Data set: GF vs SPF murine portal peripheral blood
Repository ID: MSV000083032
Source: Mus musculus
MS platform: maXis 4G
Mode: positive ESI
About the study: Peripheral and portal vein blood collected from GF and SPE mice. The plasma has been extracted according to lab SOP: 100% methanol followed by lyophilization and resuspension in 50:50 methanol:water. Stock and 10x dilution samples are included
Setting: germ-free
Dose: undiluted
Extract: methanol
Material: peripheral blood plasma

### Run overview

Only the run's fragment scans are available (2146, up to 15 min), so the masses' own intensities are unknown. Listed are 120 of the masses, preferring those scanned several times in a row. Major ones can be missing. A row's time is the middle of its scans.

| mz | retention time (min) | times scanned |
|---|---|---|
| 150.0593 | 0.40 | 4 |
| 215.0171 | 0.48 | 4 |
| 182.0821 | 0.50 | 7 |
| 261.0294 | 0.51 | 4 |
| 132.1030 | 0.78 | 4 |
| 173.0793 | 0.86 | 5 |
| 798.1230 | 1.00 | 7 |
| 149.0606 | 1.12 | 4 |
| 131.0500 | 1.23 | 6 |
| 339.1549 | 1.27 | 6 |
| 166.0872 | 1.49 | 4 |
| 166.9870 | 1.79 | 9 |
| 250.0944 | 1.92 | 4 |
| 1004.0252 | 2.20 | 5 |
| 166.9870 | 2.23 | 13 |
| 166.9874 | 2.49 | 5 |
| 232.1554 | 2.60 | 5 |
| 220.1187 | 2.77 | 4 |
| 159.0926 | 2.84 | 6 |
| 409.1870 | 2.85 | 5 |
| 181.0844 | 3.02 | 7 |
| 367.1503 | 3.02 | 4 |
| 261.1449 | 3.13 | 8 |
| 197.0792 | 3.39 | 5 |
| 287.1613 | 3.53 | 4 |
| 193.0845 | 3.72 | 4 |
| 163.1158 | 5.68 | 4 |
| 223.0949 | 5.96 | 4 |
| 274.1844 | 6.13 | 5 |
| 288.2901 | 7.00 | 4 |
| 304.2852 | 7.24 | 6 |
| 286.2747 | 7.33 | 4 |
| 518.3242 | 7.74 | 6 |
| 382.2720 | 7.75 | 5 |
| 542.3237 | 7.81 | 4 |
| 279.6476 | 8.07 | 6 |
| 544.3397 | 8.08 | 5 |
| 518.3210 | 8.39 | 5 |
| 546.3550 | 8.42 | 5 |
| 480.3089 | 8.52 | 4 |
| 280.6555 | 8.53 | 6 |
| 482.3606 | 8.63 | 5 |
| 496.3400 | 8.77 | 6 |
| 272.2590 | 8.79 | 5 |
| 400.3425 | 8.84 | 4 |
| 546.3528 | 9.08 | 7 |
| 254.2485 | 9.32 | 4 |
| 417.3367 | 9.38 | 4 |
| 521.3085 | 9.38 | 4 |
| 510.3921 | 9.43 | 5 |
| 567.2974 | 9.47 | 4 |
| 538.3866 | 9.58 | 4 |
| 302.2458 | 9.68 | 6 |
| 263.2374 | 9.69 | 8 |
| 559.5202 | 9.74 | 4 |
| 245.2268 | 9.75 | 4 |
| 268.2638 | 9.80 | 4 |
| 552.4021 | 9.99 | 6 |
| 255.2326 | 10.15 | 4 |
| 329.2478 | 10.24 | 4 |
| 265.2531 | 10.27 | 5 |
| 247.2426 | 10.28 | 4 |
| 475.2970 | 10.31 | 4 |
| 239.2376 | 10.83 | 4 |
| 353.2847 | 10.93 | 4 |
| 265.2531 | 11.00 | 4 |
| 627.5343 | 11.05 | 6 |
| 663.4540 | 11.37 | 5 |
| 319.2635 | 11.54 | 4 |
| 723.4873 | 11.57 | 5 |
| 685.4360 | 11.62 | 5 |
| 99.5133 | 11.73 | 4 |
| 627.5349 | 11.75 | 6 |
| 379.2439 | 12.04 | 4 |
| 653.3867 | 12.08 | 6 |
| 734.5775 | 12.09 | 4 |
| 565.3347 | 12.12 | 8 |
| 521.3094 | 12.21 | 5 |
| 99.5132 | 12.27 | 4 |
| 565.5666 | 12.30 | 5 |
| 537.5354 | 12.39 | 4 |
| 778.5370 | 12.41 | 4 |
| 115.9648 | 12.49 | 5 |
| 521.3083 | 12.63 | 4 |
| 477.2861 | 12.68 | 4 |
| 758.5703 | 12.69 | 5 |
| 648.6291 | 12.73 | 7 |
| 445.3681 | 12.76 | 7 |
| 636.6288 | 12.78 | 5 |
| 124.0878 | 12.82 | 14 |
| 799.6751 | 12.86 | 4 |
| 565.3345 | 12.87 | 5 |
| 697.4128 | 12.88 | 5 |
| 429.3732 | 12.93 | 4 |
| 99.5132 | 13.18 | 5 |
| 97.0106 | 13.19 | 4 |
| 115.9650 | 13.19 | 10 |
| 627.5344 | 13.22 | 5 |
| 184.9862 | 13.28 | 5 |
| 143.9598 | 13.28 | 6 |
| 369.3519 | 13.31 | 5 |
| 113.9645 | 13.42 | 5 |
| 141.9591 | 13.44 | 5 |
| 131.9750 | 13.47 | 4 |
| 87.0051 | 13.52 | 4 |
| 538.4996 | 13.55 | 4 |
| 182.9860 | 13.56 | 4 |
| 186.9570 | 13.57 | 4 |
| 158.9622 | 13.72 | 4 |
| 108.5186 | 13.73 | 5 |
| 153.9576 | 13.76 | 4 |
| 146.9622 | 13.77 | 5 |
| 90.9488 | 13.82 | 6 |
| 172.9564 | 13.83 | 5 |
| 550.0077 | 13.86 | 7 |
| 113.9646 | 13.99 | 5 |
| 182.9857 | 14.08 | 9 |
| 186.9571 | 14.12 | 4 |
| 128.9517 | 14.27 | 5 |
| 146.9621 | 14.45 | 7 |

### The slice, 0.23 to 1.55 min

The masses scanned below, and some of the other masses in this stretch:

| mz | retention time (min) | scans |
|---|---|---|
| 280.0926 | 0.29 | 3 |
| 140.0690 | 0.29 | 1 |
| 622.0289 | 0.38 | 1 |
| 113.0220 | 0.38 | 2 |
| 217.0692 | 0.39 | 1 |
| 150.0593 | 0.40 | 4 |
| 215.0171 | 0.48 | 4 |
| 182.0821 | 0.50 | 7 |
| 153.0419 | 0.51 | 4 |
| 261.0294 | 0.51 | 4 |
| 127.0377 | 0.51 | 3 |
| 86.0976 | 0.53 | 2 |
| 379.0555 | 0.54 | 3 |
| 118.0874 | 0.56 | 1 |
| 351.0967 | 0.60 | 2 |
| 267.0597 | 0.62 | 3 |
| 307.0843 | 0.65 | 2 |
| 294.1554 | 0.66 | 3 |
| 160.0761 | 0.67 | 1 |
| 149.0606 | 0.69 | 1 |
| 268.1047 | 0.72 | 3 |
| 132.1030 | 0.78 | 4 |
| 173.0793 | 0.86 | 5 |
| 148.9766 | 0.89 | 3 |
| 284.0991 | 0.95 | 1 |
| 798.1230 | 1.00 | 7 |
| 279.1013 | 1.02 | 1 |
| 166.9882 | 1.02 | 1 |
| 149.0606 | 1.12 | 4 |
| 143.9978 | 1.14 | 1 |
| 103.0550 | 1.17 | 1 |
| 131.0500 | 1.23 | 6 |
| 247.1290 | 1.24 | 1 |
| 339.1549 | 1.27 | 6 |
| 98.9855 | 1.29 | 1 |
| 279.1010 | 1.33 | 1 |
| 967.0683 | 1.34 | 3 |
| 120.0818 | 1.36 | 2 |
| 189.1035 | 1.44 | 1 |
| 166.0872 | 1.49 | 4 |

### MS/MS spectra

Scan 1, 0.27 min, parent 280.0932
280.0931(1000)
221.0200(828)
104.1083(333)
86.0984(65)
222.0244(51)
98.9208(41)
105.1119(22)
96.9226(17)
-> [M+Na]+ of C8H20NO6P, probably Glycero-3-phosphocholine, C[N+](C)(C)CCOP(=O)([O-])OCC(O)CO. (p = 0.85). Likely class: Glycerophospholipids.
Assigned peaks: 280.0931 C8H20NNaO6P+ (precursor); 221.0200 C5H11NaO6P+ from *CCOP(=O)([O-])OCC(O)CO; 104.1083 C5H14NO+ choline
Ranked candidates for C8H20NO6P [M+Na]+: Glycero-3-phosphocholine, C[N+](C)(C)CCOP(=O)([O-])OCC(O)CO 0.85; beta-glycerylphosphocholine, C[N+](C)(C)CCOP(=O)([O-])OC(CO)CO 0.07; other 0.08

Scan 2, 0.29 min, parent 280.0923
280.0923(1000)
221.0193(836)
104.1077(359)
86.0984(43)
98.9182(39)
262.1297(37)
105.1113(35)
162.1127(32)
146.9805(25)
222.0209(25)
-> Glycero-3-phosphocholine, C[N+](C)(C)CCOP(=O)([O-])OCC(O)CO; C8H20NO6P, [M+Na]+. No standard was run. (p = 0.95). Likely class: Glycerophospholipids.
Assigned peaks: 280.0923 C8H20NNaO6P+ (precursor); 221.0193 C5H11NaO6P+ from *CCOP(=O)([O-])OCC(O)CO; 104.1077 C5H14NO+ choline; 86.0984 C5H12N+
Ranked candidates for C8H20NO6P [M+Na]+: Glycero-3-phosphocholine, C[N+](C)(C)CCOP(=O)([O-])OCC(O)CO 0.95; other 0.05

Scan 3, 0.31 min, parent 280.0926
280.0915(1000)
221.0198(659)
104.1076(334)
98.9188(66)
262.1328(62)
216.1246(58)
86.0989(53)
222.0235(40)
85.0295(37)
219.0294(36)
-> [M+Na]+ of C8H20NO6P; probably Glycero-3-phosphocholine, C[N+](C)(C)CCOP(=O)([O-])OCC(O)CO or a near isomer. (p = 0.76). Likely class: Glycerophospholipids.
Assigned peaks: 280.0915 C8H20NNaO6P+ (precursor); 221.0198 C5H11NaO6P+ (loss of C3H9N); 104.1076 C5H14NO+; 85.0295 C4H5O2+
Ranked candidates for C8H20NO6P [M+Na]+: Glycero-3-phosphocholine, C[N+](C)(C)CCOP(=O)([O-])OCC(O)CO 0.36; beta-glycerylphosphocholine, C[N+](C)(C)CCOP(=O)([O-])OC(CO)CO 0.07; other 0.57

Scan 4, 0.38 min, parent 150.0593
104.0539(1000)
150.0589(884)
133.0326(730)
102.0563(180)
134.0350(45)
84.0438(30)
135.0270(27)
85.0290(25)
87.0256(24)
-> Methionine, CSCCC(N)C(=O)O; C5H11NO2S, [M+H]+. No standard was run. (p = 0.91). Likely class: Carboxylic acids and derivatives.
Assigned peaks: 150.0589 C5H12NO2S+ (precursor); 133.0326 C5H9O2S+ (loss of NH3); 104.0539 C4H10NS+ (loss of CH2O2); 102.0563 C4H8NO2+ (loss of CH4S)
Ranked candidates for C5H11NO2S [M+H]+: Methionine, CSCCC(N)C(=O)O 0.91; other 0.09

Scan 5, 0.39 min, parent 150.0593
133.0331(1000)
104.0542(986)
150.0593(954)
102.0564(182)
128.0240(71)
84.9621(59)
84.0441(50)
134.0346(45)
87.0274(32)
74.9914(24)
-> Methionine, CSCCC(N)C(=O)O; C5H11NO2S, [M+H]+. No standard was run. (p = 0.91). Likely class: Carboxylic acids and derivatives.
Assigned peaks: 150.0593 C5H12NO2S+ (precursor); 133.0331 C5H9O2S+ (loss of NH3); 104.0542 C4H10NS+ (loss of CH2O2); 102.0564 C4H8NO2+ (loss of CH4S); 84.0441 C4H6NO+
Ranked candidates for C5H11NO2S [M+H]+: Methionine, CSCCC(N)C(=O)O 0.91; other 0.09

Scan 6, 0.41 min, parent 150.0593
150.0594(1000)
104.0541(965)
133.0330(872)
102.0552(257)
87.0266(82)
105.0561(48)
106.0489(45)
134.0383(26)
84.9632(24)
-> Methionine, CSCCC(N)C(=O)O; C5H11NO2S, [M+H]+. No standard was run. (p = 0.91). Likely class: Carboxylic acids and derivatives.
Assigned peaks: 150.0594 C5H12NO2S+ (precursor); 133.0330 C5H9O2S+ (loss of NH3); 104.0541 C4H10NS+ (loss of CH2O2); 102.0552 C4H8NO2+ (loss of CH4S); 87.0266 C4H7S+ (loss of CH5NO2)
Ranked candidates for C5H11NO2S [M+H]+: Methionine, CSCCC(N)C(=O)O 0.91; other 0.09

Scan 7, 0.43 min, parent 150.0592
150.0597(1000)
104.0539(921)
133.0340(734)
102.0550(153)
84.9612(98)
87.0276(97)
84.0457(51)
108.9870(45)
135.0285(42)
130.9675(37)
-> [M+H]+ of C5H11NO2S, probably Methionine, CSCCC(N)C(=O)O. (p = 0.89). Likely class: Carboxylic acids and derivatives.
Assigned peaks: 150.0597 C5H12NO2S+ (precursor); 133.0340 C5H9O2S+ (loss of NH3); 104.0539 C4H10NS+ (loss of CH2O2); 102.0550 C4H8NO2+ (loss of CH4S); 87.0276 C4H7S+ (loss of CH5NO2); 84.0457 C4H6NO+
Ranked candidates for C5H11NO2S [M+H]+: Methionine, CSCCC(N)C(=O)O 0.89; other 0.11

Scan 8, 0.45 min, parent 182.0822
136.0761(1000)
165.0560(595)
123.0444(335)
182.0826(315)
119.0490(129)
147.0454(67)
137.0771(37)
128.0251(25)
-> Level 2: Tyrosine | C9H11NO3 | [M+H]+ | NC(Cc1ccc(O)cc1)C(=O)O No standard was run, so an isomer is possible. (Organic acids and derivatives / Carboxylic acids and derivatives).
Assigned peaks: 182.0826 C9H12NO3+ (precursor); 165.0560 C9H9O3+ (loss of NH3); 147.0454 C9H7O2+ (loss of H2O + NH3); 136.0761 C8H10NO+ (loss of CH2O2); 123.0444 C7H7O2+ (loss of C2H5NO); 119.0490 C8H7O+ (loss of CH5NO2)

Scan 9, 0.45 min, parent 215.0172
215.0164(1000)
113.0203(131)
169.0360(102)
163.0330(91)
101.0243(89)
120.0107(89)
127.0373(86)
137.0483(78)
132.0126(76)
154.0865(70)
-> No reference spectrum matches. No formula scored well. Small ions: 101.0243 C4H5O3+.

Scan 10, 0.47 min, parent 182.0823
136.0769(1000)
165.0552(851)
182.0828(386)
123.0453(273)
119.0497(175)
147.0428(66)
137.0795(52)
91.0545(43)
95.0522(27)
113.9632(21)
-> C9H11NO3, seen as [M+H]+. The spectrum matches Tyrosine, NC(Cc1ccc(O)cc1)C(=O)O (MSI level 2). Belongs to Organic acids and derivatives / Carboxylic acids and derivatives.
Assigned peaks: 182.0828 C9H12NO3+ (precursor); 165.0552 C9H9O3+ (loss of NH3); 136.0769 C8H10NO+ (loss of CH2O2); 123.0453 C7H7O2+ (loss of C2H5NO); 119.0497 C8H7O+ (loss of CH5NO2); 91.0545 C7H7+ (loss of C2H5NO3)

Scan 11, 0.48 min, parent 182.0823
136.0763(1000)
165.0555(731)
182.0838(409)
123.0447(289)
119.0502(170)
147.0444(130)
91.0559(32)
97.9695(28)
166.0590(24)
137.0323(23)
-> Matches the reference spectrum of Tyrosine. Formula C9H11NO3, ion [M+H]+, structure NC(Cc1ccc(O)cc1)C(=O)O. Belongs to Organic acids and derivatives / Carboxylic acids and derivatives.
Assigned peaks: 182.0838 C9H12NO3+ (precursor); 165.0555 C9H9O3+ (loss of NH3); 147.0444 C9H7O2+ (loss of H2O + NH3); 136.0763 C8H10NO+ (loss of CH2O2); 123.0447 C7H7O2+ (loss of C2H5NO); 119.0502 C8H7O+ (loss of CH5NO2); 91.0559 C7H7+ (loss of C2H5NO3)

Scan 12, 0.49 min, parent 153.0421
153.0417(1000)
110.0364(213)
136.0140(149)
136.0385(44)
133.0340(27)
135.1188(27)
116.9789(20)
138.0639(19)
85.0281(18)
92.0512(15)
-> Ion C5H5N4O2+, likely [M+H]+ of C5H4N4O2; structure open. (p = 0.84).
Assigned peaks: 153.0417 C5H5N4O2+ (precursor); 110.0364 C4H4N3O+ (loss of HNCO)
Ranked candidates for C5H4N4O2 [M+H]+: Oxypurinol, O=c1nc2[nH][nH]cc-2c(=O)[nH]1 0.33; other 0.67

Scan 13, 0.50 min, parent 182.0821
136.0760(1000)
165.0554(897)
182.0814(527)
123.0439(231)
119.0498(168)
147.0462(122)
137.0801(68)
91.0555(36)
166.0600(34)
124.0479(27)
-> Level 2: Tyrosine | C9H11NO3 | [M+H]+ | c1(CC(N)C(=O)O)ccc(O)cc1. Belongs to Organic acids and derivatives / Carboxylic acids and derivatives.
Assigned peaks: 182.0814 C9H12NO3+ (precursor); 165.0554 C9H9O3+ (loss of NH3); 147.0462 C9H7O2+ (loss of H2O + NH3); 136.0760 C8H10NO+ (loss of CH2O2); 123.0439 C7H7O2+ (loss of C2H5NO); 119.0498 C8H7O+ (loss of CH5NO2)

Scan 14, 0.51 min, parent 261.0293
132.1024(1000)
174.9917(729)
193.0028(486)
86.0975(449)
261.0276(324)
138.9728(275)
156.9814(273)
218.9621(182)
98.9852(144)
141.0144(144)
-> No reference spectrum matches. No formula scored well.

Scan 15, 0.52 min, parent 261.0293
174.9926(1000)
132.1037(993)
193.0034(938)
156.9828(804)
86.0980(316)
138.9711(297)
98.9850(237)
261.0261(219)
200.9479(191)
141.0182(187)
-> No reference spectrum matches. No formula scored well.

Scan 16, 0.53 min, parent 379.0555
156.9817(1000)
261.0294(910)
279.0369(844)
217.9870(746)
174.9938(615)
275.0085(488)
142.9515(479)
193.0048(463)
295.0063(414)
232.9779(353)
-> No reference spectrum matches. Tentative formulas, best first: C11H15N4O9S+, score 0.17.

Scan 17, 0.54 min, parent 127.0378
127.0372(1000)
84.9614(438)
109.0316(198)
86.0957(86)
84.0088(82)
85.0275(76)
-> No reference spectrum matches. No formula scored well. Mass differences fit C2H2O to 85.0275. Small ions: 84.0088 C3H2NO2+.

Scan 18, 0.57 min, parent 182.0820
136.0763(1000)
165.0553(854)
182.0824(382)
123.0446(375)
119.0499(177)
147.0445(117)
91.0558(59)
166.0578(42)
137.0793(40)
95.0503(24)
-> Composition C9H12NO3+; not identified further. (p = 1.00). Likely class: Carboxylic acids and derivatives.
Assigned peaks: 182.0824 C9H12NO3+ (precursor); 165.0553 C9H9O3+ (loss of NH3); 147.0445 C9H7O2+ (loss of H2O + NH3); 136.0763 C8H10NO+ (loss of CH2O2); 123.0446 C7H7O2+ (loss of C2H5NO); 119.0499 C8H7O+ (loss of CH5NO2); 91.0558 C7H7+ (loss of C2H5NO3)

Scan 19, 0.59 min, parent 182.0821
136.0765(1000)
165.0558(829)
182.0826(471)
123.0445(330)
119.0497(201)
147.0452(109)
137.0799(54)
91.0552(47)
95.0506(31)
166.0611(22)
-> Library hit: Tyrosine; C9H11NO3; [M+H]+; NC(Cc1ccc(O)cc1)C(=O)O. Class: Carboxylic acids and derivatives.
Assigned peaks: 182.0826 C9H12NO3+ (precursor); 165.0558 C9H9O3+ (loss of NH3); 147.0452 C9H7O2+ (loss of H2O + NH3); 136.0765 C8H10NO+ (loss of CH2O2); 123.0445 C7H7O2+ (loss of C2H5NO); 119.0497 C8H7O+ (loss of CH5NO2); 95.0506 C6H7O+ (loss of C3H5NO2); 91.0552 C7H7+ (loss of C2H5NO3)

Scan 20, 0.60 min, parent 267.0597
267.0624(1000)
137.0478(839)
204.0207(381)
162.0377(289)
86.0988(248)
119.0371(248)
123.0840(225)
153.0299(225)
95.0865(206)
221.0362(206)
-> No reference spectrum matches. No formula scored well.

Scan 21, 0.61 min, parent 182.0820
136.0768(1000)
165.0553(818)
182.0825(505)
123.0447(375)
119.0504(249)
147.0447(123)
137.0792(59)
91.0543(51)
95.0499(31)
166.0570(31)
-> Tyrosine, C9H11NO3, [M+H]+, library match (level 2). SMILES NC(Cc1ccc(O)cc1)C(=O)O. Class: Organic acids and derivatives > Carboxylic acids and derivatives.
Assigned peaks: 182.0825 C9H12NO3+ (precursor); 165.0553 C9H9O3+ (loss of NH3); 147.0447 C9H7O2+ (loss of H2O + NH3); 136.0768 C8H10NO+ (loss of CH2O2); 123.0447 C7H7O2+ (loss of C2H5NO); 119.0504 C8H7O+ (loss of CH5NO2); 95.0499 C6H7O+ (loss of C3H5NO2); 91.0543 C7H7+ (loss of C2H5NO3)

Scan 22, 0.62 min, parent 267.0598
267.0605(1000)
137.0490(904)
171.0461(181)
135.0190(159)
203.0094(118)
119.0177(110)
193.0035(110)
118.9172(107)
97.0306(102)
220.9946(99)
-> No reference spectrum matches. No formula scored well. Mass differences fit C5H8O4 to 135.0190.

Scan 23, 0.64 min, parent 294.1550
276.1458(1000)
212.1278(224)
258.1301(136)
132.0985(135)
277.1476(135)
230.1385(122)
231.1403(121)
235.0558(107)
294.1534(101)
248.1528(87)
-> Composition C12H24NO7+; not identified further. (p = 0.92).
Assigned peaks: 294.1534 C12H24NO7+ (precursor); 276.1458 C12H22NO6+ (loss of H2O); 248.1528 C11H22NO5+ (loss of CH2O2); 230.1385 C11H20NO4+ (loss of CH2O2 + H2O); 212.1278 C11H18NO3+

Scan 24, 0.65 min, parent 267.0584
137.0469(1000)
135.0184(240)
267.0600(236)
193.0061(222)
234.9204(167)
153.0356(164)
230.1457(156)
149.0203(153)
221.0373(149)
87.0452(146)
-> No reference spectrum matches. No formula scored well. Small ions: 87.0452 C4H7O2+.

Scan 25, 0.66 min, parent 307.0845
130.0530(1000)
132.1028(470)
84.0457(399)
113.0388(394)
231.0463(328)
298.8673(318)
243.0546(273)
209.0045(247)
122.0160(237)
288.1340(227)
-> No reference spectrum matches. No formula scored well. Small ions: 84.0457 C4H6NO+. Often a marker: 84.0457 (glutamate or glutamine fragment); isomers are possible.

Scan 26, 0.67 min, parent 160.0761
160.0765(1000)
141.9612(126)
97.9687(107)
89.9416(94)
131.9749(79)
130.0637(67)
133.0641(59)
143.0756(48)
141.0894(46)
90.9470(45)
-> Ion formula probably C10H10NO+.

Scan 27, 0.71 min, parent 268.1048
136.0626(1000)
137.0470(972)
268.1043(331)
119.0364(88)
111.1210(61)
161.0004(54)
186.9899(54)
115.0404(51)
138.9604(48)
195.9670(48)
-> [M+H]+ of C10H13N5O4, probably Adenosine, Nc1ncnc2c1ncn2C1OC(CO)C(O)C1O. (p = 0.78). Likely class: Purine nucleosides.
Assigned peaks: 268.1043 C10H14N5O4+ (precursor); 137.0470 C5H5N4O+; 136.0626 C5H6N5+ protonated adenine; 119.0364 C5H3N4+; 115.0404 C5H7O3+
Ranked candidates for C10H13N5O4 [M+H]+: Adenosine, Nc1ncnc2c1ncn2C1OC(CO)C(O)C1O 0.78; other 0.22

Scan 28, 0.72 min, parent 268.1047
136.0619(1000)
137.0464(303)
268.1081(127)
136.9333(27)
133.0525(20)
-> [M+H]+ of C10H13N5O4, probably Adenosine, Nc1ncnc2c1ncn2C1OC(CO)C(O)C1O. (p = 0.73). Likely class: Purine nucleosides.
Assigned peaks: 268.1081 C10H14N5O4+ (precursor); 137.0464 C5H5N4O+; 136.0619 C5H6N5+ protonated adenine
Ranked candidates for C10H13N5O4 [M+H]+: Adenosine, Nc1ncnc2c1ncn2C1OC(CO)C(O)C1O 0.73; other 0.27

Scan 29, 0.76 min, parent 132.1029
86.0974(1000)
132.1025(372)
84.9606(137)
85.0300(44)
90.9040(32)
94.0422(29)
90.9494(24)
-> Ion C6H14NO2+, likely [M+H]+ of C6H13NO2; structure open. (p = 0.91). Likely class: Carboxylic acids and derivatives. This scan alone may not settle the call.
Assigned peaks: 132.1025 C6H14NO2+ (precursor); 86.0974 C5H12N+ (loss of CH2O2)
Ranked candidates for C6H13NO2 [M+H]+: Leucine, CC(C)CC(N)C(=O)O 0.44; Isoleucine, CCC(C)C(N)C(=O)O 0.06; other 0.50

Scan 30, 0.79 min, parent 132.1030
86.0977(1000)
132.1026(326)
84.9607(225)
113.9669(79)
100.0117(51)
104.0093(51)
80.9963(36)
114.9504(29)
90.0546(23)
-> [M+H]+ of C6H13NO2; a weak lead is Leucine, CC(C)CC(N)C(=O)O or something close to it. (p = 0.59). Likely class: Carboxylic acids and derivatives.
Assigned peaks: 132.1026 C6H14NO2+ (precursor); 86.0977 C5H12N+ (loss of CH2O2)

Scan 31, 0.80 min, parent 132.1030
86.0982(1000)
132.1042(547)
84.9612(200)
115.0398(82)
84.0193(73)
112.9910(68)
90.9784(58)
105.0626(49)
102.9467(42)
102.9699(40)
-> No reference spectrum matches. Tentative formulas, best first: C6H14NO2+, score 0.27. Mass differences fit CH2O2 to 86.0982. Small ions: 86.0982 C5H12N+. Often a marker: 86.0982 (leucine or isoleucine immonium); isomers are possible.

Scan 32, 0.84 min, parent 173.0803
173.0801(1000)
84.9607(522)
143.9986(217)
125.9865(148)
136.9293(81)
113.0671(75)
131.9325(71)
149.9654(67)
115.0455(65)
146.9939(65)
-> Reads as inorganic or metal-containing ion. This scan alone may not settle the call. (p = 0.76)

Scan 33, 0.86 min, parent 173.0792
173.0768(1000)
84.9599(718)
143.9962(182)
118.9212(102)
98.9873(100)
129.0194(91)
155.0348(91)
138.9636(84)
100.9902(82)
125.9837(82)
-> Reads as inorganic or metal-containing ion. This scan alone may not settle the call. (p = 0.76)

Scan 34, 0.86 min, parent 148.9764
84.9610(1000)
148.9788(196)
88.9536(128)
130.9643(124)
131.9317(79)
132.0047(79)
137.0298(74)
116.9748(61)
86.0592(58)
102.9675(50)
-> Reads as inorganic or metal-containing ion. (p = 0.80)

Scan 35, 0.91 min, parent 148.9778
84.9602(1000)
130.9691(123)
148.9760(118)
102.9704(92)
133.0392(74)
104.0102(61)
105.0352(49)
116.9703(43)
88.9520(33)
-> Likely iron adduct ion: FeC2H7NO3+. (p = 0.96)

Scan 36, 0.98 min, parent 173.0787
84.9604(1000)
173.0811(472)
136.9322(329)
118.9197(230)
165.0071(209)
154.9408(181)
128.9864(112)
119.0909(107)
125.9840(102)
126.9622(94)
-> Reads as inorganic or metal-containing ion. This scan alone may not settle the call. (p = 0.75)

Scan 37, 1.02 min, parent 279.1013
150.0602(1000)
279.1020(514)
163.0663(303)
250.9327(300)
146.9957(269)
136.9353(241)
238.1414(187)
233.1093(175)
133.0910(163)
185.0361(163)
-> Composition C10H19N2O5S+; not identified further. This scan alone may not settle the call.

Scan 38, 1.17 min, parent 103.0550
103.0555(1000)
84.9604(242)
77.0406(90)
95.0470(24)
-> Ion formula probably C8H7+. May be an in-source fragment.

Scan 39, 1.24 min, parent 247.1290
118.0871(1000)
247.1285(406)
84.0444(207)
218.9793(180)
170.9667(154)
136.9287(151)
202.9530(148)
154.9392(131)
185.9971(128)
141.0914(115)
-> Ion C10H19N2O5+, likely [M+H]+ of C10H18N2O5; structure open. This scan alone may not settle the call. (p = 0.75).
Assigned peaks: 247.1285 C10H19N2O5+ (precursor); 141.0914 C8H13O2+; 118.0871 C5H12NO2+; 84.0444 C4H6NO+
Ranked candidates for C10H18N2O5 [M+H]+: gamma-glutamylvaline, CC(C)C(NC(=O)CCC(N)C(=O)O)C(=O)O 0.29; 2-amino-5-[[(1S)-1-carboxybutyl]amino]-5-oxopentanoic acid, CCCC(NC(=O)CCC(N)C(=O)O)C(=O)O 0.13; other 0.58

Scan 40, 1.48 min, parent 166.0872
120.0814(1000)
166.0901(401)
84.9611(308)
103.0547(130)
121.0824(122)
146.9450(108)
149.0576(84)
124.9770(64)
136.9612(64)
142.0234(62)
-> Ion C9H12NO2+, likely [M+H]+ of C9H11NO2; structure open. (p = 0.90).
Assigned peaks: 120.0814 C8H10N+ (loss of CH2O2); 103.0547 C8H7+ (loss of CH5NO2)
Ranked candidates: Cinnamic acid, O=C(O)C=Cc1ccccc1 as [M+NH4]+ 0.13; Phenylalanine, NC(Cc1ccccc1)C(=O)O as [M+H]+ 0.06; other 0.81

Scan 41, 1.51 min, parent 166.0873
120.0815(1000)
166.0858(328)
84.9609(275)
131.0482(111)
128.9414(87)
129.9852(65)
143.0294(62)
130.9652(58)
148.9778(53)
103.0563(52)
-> Ion C9H12NO2+, likely [M+H]+ of C9H11NO2; structure open. (p = 0.92).
Assigned peaks: 166.0858 C9H12NO2+ (precursor); 120.0815 C8H10N+ (loss of CH2O2)
Ranked candidates: Cinnamic acid, O=C(O)C=Cc1ccccc1 as [M+NH4]+ 0.13; Phenylalanine, NC(Cc1ccccc1)C(=O)O as [M+H]+ 0.11; other 0.76

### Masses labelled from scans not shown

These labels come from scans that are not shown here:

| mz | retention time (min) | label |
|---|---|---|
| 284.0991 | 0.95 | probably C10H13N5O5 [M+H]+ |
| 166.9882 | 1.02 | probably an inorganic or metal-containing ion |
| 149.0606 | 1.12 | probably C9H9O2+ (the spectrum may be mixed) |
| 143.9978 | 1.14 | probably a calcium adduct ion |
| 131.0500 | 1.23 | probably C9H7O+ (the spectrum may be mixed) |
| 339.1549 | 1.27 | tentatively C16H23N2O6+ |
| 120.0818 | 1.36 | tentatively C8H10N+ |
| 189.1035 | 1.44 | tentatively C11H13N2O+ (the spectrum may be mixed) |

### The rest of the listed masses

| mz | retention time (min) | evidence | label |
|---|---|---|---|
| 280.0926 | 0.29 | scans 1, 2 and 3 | likely Glycero-3-phosphocholine, C8H20NO6P [M+Na]+ |
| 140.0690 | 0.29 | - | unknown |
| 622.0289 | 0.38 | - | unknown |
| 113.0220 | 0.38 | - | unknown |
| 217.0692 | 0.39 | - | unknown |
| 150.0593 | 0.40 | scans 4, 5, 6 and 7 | Methionine, C5H11NO2S [M+H]+ |
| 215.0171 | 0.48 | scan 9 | unknown |
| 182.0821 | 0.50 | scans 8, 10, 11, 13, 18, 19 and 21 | putatively Tyrosine, C9H11NO3 [M+H]+ |
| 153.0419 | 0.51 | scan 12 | probably C5H4N4O2 [M+H]+ |
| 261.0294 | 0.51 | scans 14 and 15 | unknown |
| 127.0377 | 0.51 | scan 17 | unknown |
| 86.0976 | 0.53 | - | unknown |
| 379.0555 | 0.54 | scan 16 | unknown |
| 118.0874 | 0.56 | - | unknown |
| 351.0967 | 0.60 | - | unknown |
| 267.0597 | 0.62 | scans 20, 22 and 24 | unknown |
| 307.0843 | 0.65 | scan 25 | unknown |
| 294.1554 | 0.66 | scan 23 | C12H24NO7+ |
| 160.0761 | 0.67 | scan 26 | tentatively C10H10NO+ |
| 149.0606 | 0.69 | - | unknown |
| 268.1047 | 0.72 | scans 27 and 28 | likely Adenosine, C10H13N5O4 [M+H]+ |
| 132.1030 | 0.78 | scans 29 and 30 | tentatively Leucine or an isomer, C6H13NO2 [M+H]+ |
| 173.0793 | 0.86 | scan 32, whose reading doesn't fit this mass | unknown |
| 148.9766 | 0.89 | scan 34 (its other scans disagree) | probably an inorganic or metal-containing ion |
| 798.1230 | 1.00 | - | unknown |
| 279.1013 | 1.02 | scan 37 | probably C10H19N2O5S+ |
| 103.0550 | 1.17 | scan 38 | tentatively C8H7+ |
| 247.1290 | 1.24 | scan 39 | probably C10H18N2O5 [M+H]+ |
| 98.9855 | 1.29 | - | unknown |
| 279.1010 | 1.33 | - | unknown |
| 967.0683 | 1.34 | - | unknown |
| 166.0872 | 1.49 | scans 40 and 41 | probably C9H11NO2 [M+H]+ |